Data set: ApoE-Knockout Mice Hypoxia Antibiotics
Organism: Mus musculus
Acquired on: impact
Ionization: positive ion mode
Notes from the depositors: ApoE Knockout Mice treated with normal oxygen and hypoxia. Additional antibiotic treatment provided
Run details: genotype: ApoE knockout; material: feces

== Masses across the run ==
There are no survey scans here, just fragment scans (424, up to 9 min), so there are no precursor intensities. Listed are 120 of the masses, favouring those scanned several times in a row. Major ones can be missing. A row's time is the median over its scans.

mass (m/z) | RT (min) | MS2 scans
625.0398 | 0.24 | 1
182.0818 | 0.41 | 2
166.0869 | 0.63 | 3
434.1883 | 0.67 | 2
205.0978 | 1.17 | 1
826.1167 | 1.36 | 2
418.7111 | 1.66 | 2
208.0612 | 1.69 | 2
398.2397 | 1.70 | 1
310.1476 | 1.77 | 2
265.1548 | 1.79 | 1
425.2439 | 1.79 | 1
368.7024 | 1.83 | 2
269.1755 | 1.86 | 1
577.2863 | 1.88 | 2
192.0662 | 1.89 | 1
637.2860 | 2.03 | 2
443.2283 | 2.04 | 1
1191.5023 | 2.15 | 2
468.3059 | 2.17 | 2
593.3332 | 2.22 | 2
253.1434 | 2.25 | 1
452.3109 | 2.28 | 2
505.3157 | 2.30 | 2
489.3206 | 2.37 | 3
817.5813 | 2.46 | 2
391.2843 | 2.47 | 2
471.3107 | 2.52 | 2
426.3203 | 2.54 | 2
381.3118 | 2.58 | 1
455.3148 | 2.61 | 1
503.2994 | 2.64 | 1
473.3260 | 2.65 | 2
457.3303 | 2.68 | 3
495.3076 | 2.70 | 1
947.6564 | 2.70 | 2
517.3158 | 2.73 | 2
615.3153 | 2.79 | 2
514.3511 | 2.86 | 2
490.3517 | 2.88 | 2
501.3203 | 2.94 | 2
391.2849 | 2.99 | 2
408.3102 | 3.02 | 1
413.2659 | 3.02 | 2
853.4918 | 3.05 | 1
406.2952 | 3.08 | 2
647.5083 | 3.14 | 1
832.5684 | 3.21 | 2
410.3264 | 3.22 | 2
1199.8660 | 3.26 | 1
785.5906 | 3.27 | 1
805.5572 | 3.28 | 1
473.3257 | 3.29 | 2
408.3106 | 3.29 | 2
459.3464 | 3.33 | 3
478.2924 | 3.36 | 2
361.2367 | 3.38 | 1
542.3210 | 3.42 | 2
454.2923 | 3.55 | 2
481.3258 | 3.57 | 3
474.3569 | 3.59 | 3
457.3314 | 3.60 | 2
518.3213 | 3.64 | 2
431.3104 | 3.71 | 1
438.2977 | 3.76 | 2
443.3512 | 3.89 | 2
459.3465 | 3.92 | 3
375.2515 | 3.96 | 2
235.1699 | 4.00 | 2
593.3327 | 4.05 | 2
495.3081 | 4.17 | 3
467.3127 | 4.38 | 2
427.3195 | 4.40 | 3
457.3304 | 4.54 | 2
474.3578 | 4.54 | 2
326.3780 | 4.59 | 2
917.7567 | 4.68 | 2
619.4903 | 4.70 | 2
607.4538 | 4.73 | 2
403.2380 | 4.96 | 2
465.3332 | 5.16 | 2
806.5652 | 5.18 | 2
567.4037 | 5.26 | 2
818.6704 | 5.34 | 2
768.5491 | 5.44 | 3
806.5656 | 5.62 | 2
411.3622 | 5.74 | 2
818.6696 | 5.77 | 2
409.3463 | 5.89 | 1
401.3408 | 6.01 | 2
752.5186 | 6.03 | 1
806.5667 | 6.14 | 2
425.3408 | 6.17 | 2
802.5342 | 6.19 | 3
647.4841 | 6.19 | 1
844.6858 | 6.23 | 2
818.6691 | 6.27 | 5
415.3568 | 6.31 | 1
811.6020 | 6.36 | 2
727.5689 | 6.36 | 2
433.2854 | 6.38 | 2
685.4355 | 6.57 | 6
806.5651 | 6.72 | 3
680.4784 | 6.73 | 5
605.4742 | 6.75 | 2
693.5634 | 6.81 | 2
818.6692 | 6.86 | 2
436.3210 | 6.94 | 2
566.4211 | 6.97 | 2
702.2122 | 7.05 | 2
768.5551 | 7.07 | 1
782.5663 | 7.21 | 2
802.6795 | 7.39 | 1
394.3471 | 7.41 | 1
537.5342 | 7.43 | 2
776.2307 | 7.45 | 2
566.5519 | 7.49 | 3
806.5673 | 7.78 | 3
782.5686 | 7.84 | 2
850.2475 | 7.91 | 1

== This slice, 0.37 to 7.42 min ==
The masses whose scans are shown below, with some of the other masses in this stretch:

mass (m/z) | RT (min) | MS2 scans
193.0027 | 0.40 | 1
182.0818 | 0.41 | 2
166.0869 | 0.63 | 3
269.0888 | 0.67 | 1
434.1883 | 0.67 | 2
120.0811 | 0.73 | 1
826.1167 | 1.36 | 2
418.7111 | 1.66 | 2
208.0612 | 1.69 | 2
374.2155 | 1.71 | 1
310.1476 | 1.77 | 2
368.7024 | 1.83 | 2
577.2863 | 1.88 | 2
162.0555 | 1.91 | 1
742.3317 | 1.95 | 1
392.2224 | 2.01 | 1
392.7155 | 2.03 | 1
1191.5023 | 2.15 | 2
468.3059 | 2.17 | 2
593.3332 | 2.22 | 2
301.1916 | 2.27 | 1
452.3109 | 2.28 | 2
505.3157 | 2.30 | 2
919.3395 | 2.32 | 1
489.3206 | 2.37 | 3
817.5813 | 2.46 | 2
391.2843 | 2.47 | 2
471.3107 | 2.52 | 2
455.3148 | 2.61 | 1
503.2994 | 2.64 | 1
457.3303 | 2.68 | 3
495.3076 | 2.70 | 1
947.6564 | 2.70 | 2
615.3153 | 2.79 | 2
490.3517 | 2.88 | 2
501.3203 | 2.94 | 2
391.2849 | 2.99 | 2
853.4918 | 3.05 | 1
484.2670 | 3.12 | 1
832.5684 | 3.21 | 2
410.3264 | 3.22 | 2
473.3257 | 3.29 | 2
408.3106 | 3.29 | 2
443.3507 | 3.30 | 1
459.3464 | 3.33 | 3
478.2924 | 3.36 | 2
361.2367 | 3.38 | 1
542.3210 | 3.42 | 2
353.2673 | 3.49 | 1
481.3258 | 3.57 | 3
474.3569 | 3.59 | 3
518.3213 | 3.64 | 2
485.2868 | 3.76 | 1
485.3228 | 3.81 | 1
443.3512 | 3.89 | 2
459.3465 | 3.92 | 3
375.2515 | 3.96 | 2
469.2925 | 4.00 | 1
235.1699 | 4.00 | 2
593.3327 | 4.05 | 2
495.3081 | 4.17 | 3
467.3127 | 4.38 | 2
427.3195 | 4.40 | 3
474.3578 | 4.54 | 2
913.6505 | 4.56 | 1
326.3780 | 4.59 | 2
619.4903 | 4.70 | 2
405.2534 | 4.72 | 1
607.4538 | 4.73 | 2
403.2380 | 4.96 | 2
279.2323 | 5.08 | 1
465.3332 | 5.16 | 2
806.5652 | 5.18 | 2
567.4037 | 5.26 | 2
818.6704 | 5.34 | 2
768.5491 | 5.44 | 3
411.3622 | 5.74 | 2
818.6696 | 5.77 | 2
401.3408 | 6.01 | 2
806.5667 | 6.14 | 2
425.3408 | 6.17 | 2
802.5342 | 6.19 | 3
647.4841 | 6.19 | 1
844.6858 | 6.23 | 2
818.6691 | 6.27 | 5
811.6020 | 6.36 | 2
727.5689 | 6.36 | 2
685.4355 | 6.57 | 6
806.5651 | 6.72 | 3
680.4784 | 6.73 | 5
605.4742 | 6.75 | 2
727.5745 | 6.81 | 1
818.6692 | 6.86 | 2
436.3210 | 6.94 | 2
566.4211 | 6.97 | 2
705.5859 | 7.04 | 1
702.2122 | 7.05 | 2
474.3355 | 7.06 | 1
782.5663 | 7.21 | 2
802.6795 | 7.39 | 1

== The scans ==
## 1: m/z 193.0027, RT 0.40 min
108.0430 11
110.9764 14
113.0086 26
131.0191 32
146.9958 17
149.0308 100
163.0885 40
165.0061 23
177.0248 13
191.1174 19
Formula: undetermined. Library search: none.

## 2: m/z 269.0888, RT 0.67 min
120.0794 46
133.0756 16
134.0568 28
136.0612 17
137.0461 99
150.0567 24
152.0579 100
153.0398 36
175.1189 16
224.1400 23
Precursor loses C5H8O4 to 137.0461. The ion is C10H13N4O5+. A better scan would help confirm this. Confidence 0.93.
Chance of each structure for C10H12N4O5 [M+H]+:
Allopurinol riboside, OCC1OC(n2ncc3c(O)ncnc32)C(O)C1O: 0.23
Inosine, O=c1nc[nH]c2c1ncn2C1OC(CO)C(O)C1O: 0.18
not listed: 0.59

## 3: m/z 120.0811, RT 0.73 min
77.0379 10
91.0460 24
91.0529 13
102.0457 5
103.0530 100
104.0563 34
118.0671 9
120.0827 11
Best ion formula, uncertain: C8H10N+. A better scan would help confirm this.

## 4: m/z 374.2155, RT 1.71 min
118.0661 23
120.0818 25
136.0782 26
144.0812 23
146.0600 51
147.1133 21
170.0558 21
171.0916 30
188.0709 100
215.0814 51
By mass alone: 171.0916 C11H11N2+, 144.0812 C10H10N+, 120.0818 C8H10N+, 118.0661 C8H8N+. Formula: undetermined. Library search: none.

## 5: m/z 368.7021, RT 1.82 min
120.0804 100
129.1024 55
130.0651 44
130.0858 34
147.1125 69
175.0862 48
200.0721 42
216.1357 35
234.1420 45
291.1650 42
By mass alone: 147.1125 C6H15N2O2+, 130.0651 C9H8N+, 120.0804 C8H10N+. Formula: undetermined. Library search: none.

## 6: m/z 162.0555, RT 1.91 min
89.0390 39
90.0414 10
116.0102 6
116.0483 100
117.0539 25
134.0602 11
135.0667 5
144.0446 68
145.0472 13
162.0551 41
Precursor loses H2O to 144.0446, CO to 134.0602. Ion C9H8NO2+, likely [M+H]+ of C9H7NO2; structure open. A better scan would help confirm this. Confidence 0.89.
Chance of each structure for C9H7NO2 [M+H]+:
2,4-Quinolinediol, Oc1cc(O)c2ccccc2n1: 0.18
2,8-Quinolinediol, O=c1ccc2cccc(O)c2[nH]1: 0.05
quinoline-2,6-diol, Oc1ccc2nc(O)ccc2c1: 0.04
7-hydroxy-1H-quinolin-2-one, O=c1ccc2ccc(O)cc2[nH]1: 0.03
not listed: 0.70

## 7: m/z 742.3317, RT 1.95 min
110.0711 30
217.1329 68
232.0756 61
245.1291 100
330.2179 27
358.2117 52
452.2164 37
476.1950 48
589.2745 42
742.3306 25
Formula: undetermined. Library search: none.

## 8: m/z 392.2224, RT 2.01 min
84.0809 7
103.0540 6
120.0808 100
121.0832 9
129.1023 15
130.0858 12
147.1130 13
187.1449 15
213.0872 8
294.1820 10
By mass alone: 120.0808 C8H10N+, 103.0540 C8H7+, 84.0809 C5H10N+. Formula: undetermined. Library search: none.

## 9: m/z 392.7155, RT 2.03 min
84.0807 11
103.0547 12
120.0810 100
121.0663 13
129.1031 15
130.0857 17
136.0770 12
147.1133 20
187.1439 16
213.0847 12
By mass alone: 136.0770 C8H10NO+, 129.1031 C6H13N2O+, 120.0810 C8H10N+, 103.0547 C8H7+, 84.0807 C5H10N+. Formula: undetermined. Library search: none.

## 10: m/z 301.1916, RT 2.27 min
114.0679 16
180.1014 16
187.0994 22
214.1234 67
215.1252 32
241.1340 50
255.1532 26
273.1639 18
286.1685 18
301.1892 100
Formula: undetermined. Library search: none.

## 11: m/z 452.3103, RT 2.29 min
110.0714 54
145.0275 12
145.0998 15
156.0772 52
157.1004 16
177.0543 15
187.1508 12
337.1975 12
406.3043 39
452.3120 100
Precursor loses CH2O2 to 406.3043. Ion C24H42N3O5+, likely [M+H]+ of C24H41N3O5; structure open. A better scan would help confirm this. Confidence 0.71.

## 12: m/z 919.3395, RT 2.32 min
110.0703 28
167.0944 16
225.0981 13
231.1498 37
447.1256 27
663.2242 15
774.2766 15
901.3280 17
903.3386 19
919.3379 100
Precursor loses H2O to 901.3280. Formula: undetermined. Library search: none.

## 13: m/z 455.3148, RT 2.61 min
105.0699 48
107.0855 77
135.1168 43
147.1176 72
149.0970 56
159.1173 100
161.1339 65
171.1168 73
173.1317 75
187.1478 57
Best ion formula, uncertain: C29H43O4+. Confidence 0.80.

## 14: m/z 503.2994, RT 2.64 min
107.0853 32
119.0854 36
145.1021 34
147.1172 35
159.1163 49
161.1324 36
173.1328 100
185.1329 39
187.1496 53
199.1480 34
Assigned ions: 187.1496 C14H19+, 185.1329 C14H17+, 173.1328 C13H17+, 159.1163 C12H15+. Ion C29H43O7+, likely [M+H]+ of C29H42O7; structure open. Confidence 0.83.

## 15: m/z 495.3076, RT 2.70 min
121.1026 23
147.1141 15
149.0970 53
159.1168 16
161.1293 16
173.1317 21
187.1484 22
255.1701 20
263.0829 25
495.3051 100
Ion C29H44NaO5+, likely [M+Na]+ of C29H44O5; structure open. Another ion of the same compound would help confirm this. Confidence 0.74.

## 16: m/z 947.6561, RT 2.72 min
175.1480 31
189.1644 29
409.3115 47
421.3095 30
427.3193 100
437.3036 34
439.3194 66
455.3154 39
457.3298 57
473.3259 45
Formula: undetermined. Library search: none.

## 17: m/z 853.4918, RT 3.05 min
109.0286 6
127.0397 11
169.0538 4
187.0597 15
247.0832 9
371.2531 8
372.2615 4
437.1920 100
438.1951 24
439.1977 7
Assigned product ions: 437.1920 C33H25O+, 247.0832 C10H15O7+, 187.0597 C8H11O5+, 127.0397 C6H7O3+. Ion C45H73O15+, likely [M+H]+ of C45H72O15; structure open. Confidence 0.78.

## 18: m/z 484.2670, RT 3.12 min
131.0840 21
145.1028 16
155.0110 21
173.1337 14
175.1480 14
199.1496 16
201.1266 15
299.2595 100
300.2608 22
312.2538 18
Likely the lipid LPS 15:0 (C21H42NO9P, [M+H]+). A better scan would help confirm this. Confidence 0.71.

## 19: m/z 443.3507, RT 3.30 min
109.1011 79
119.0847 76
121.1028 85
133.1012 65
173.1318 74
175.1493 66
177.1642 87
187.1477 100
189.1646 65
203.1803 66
Ion C29H47O3+, likely [M+H]+ of C29H46O3; structure open. Confidence 0.77.

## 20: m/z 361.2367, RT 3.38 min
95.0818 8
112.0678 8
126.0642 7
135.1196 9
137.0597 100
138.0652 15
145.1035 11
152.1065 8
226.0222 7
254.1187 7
Ion C22H33O4+, likely [M+H]+ of C22H32O4; structure open. Confidence 0.77.

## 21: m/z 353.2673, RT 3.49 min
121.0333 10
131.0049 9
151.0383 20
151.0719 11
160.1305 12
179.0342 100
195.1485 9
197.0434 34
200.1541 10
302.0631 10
Best ion formula, uncertain: C21H37O4+. The call may need more than this one scan.

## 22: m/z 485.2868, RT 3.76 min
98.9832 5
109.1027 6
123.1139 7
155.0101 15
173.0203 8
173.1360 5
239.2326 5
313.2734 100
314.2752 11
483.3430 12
Peaks explained: 313.2734 C19H37O3+, 173.0203 C3H10O6P+, 155.0101 C3H8O5P+, 98.9832 H4O4P+. Likely the lipid LPG 16:0 (C22H45O9P, [M+H]+). Confidence 0.74.

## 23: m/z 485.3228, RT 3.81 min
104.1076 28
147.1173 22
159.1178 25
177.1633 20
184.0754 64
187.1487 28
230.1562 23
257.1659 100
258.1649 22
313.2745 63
By mass alone: 159.1178 C12H15+, 147.1173 C11H15+, 104.1076 C5H14NO+. Formula: undetermined. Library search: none.

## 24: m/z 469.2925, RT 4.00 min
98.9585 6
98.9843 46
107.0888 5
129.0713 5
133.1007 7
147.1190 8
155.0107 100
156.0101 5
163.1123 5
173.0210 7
Assigned ions: 155.0107 C3H8O5P+, 98.9843 H4O4P+. A weak lead: LPG O-16:1, C22H45O8P, [M+H]+. Confidence 0.58.

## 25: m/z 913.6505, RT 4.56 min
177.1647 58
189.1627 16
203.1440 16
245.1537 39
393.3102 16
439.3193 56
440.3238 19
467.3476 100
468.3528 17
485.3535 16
Best ion formula, uncertain: C58H89O8+. A better scan would help confirm this. Confidence 0.85.

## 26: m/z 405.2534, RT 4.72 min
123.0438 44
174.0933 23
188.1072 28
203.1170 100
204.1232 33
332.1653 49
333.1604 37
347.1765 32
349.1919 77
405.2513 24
Precursor loses C4H8 to 349.1919. Best ion formula, uncertain: C26H33N2O2+. A better scan would help confirm this. Confidence 0.76.

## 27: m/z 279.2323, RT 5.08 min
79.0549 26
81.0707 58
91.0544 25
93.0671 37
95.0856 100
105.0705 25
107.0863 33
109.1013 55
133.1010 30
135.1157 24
Fragment formulas: 95.0856 C7H11+, 81.0707 C6H9+. Likely the lipid FA 18:3 (C18H30O2, [M+H]+). Confidence 0.71.

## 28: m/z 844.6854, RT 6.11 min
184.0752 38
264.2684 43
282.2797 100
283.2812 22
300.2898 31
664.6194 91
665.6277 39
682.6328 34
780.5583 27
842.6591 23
Precursor loses C6H10O5 to 682.6328, C6H12O6 to 664.6194. Formula: undetermined. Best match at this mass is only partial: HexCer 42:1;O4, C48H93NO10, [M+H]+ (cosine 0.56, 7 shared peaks). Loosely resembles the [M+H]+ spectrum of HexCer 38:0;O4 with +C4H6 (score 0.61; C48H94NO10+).

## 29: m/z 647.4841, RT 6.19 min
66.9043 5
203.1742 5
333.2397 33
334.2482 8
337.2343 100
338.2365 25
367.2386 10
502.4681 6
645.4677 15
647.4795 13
Candidate ion formulas, none certain: C34H67N2O9+ 0.16. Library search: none.

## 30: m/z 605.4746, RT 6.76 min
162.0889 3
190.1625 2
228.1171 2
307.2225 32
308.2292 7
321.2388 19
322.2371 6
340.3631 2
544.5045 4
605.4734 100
Formula: undetermined. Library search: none.

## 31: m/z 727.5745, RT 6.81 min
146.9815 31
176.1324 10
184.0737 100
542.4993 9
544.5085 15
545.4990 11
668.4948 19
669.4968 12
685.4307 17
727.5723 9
Ion C41H80N2O6P+, likely [M+H]+ of C41H79N2O6P; structure open. Confidence 0.74. Class: Sphingolipids.

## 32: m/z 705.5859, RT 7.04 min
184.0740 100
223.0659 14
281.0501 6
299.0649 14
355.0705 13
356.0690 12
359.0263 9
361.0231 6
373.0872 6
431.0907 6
Likely the lipid SM 34:0;O2 (C39H81N2O6P, [M+H]+). Confidence 0.74.

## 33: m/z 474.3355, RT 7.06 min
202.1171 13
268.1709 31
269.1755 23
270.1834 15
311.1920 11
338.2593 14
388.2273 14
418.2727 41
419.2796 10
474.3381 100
Precursor loses C4H8 to 418.2727. Formula: undetermined. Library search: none.

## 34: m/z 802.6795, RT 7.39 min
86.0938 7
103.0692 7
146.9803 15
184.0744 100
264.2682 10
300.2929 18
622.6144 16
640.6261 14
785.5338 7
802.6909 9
Precursor loses C6H10O5 to 640.6261, C6H12O6 to 622.6144. Best ion formula, uncertain: C45H93N3O6P+. Confidence 0.58.

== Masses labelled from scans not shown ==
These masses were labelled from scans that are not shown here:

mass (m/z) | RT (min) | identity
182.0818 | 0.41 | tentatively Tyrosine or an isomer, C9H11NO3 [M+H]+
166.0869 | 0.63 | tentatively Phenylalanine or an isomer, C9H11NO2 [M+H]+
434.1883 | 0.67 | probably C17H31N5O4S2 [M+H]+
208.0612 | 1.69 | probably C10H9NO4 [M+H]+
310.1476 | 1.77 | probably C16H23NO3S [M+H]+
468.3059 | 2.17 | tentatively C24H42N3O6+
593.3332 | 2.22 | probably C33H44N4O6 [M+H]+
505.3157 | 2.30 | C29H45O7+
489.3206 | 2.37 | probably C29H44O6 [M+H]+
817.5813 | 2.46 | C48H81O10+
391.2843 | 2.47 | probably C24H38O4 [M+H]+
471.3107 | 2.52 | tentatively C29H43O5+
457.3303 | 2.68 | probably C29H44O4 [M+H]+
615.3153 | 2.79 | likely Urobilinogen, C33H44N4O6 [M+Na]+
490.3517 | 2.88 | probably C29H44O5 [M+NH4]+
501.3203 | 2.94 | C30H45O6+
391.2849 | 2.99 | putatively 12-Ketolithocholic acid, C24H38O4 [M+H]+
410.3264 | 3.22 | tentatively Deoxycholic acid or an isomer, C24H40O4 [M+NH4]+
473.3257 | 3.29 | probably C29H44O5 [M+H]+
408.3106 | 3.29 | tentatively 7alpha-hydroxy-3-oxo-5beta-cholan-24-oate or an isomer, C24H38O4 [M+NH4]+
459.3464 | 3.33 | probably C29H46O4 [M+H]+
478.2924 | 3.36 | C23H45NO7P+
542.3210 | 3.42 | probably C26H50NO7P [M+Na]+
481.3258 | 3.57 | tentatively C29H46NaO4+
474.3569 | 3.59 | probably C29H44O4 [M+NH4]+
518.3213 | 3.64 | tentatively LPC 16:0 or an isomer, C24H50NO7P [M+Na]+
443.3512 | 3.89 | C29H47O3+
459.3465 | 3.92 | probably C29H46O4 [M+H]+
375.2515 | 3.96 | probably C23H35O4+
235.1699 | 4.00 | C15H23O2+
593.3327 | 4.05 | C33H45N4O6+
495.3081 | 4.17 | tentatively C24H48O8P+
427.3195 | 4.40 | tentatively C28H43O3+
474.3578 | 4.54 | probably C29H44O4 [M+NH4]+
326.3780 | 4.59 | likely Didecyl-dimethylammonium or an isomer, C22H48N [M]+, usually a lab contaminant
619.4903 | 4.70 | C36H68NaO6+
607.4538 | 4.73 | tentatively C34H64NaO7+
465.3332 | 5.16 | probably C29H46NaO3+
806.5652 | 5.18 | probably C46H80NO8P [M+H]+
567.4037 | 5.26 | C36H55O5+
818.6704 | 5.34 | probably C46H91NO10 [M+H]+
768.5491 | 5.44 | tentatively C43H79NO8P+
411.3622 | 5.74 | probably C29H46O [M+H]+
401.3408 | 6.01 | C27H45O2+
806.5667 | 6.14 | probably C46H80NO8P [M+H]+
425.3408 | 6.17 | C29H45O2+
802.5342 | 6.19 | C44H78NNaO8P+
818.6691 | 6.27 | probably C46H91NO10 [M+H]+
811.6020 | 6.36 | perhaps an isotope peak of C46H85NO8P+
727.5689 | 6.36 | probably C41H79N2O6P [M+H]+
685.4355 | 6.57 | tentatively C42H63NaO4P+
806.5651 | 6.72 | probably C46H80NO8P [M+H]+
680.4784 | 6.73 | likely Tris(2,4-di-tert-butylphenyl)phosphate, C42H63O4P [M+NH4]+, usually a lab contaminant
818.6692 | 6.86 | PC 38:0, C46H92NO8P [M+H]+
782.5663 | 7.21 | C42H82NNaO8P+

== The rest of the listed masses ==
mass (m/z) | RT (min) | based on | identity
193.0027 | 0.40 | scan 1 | unassigned
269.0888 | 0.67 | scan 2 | probably C10H13N4O5+
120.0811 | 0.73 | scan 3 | tentatively C8H10N+
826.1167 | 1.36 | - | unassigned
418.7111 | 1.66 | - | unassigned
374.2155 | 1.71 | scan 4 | unassigned
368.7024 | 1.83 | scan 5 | unassigned
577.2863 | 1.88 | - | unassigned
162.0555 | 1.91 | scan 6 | probably C9H7NO2 [M+H]+
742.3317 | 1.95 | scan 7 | unassigned
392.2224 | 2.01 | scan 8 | unassigned
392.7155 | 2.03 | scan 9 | unassigned
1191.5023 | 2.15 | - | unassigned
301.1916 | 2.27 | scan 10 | unassigned
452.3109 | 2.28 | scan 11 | probably C24H41N3O5 [M+H]+
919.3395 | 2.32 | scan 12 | unassigned
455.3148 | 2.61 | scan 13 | tentatively C29H43O4+
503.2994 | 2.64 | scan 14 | probably C29H42O7 [M+H]+
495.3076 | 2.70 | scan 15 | probably C29H44O5 [M+Na]+
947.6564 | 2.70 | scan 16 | unassigned
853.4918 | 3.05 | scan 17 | probably C45H72O15 [M+H]+
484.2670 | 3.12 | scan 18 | likely LPS 15:0, C21H42NO9P [M+H]+
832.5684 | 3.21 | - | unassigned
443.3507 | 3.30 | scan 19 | probably C29H46O3 [M+H]+
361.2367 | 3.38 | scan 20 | probably C22H32O4 [M+H]+
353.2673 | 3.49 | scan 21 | tentatively C21H37O4+
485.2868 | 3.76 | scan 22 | likely LPG 16:0, C22H45O9P [M+H]+
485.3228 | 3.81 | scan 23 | unassigned
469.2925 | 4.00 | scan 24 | tentatively LPG O-16:1, C22H45O8P [M+H]+
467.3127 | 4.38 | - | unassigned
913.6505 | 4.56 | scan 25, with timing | probably [2M+H]+ of the molecule that gives 474.3578 (C29H44O4)
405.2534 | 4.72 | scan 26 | tentatively C26H33N2O2+
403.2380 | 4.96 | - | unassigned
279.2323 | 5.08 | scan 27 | likely FA 18:3, C18H30O2 [M+H]+
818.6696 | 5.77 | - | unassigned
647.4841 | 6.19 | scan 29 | unassigned
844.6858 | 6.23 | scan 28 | unassigned
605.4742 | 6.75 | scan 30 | unassigned
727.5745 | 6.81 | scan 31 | probably C41H79N2O6P [M+H]+
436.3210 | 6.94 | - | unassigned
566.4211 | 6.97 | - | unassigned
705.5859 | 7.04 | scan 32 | likely SM 34:0;O2, C39H81N2O6P [M+H]+
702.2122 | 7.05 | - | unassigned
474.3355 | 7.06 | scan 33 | unassigned
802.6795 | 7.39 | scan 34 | tentatively C45H93N3O6P+

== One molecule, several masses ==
- At 4.54 min, 2 masses probably come from one molecule, C29H44O4: 474.3578 [M+NH4]+ and 913.6505 [2M+H]+.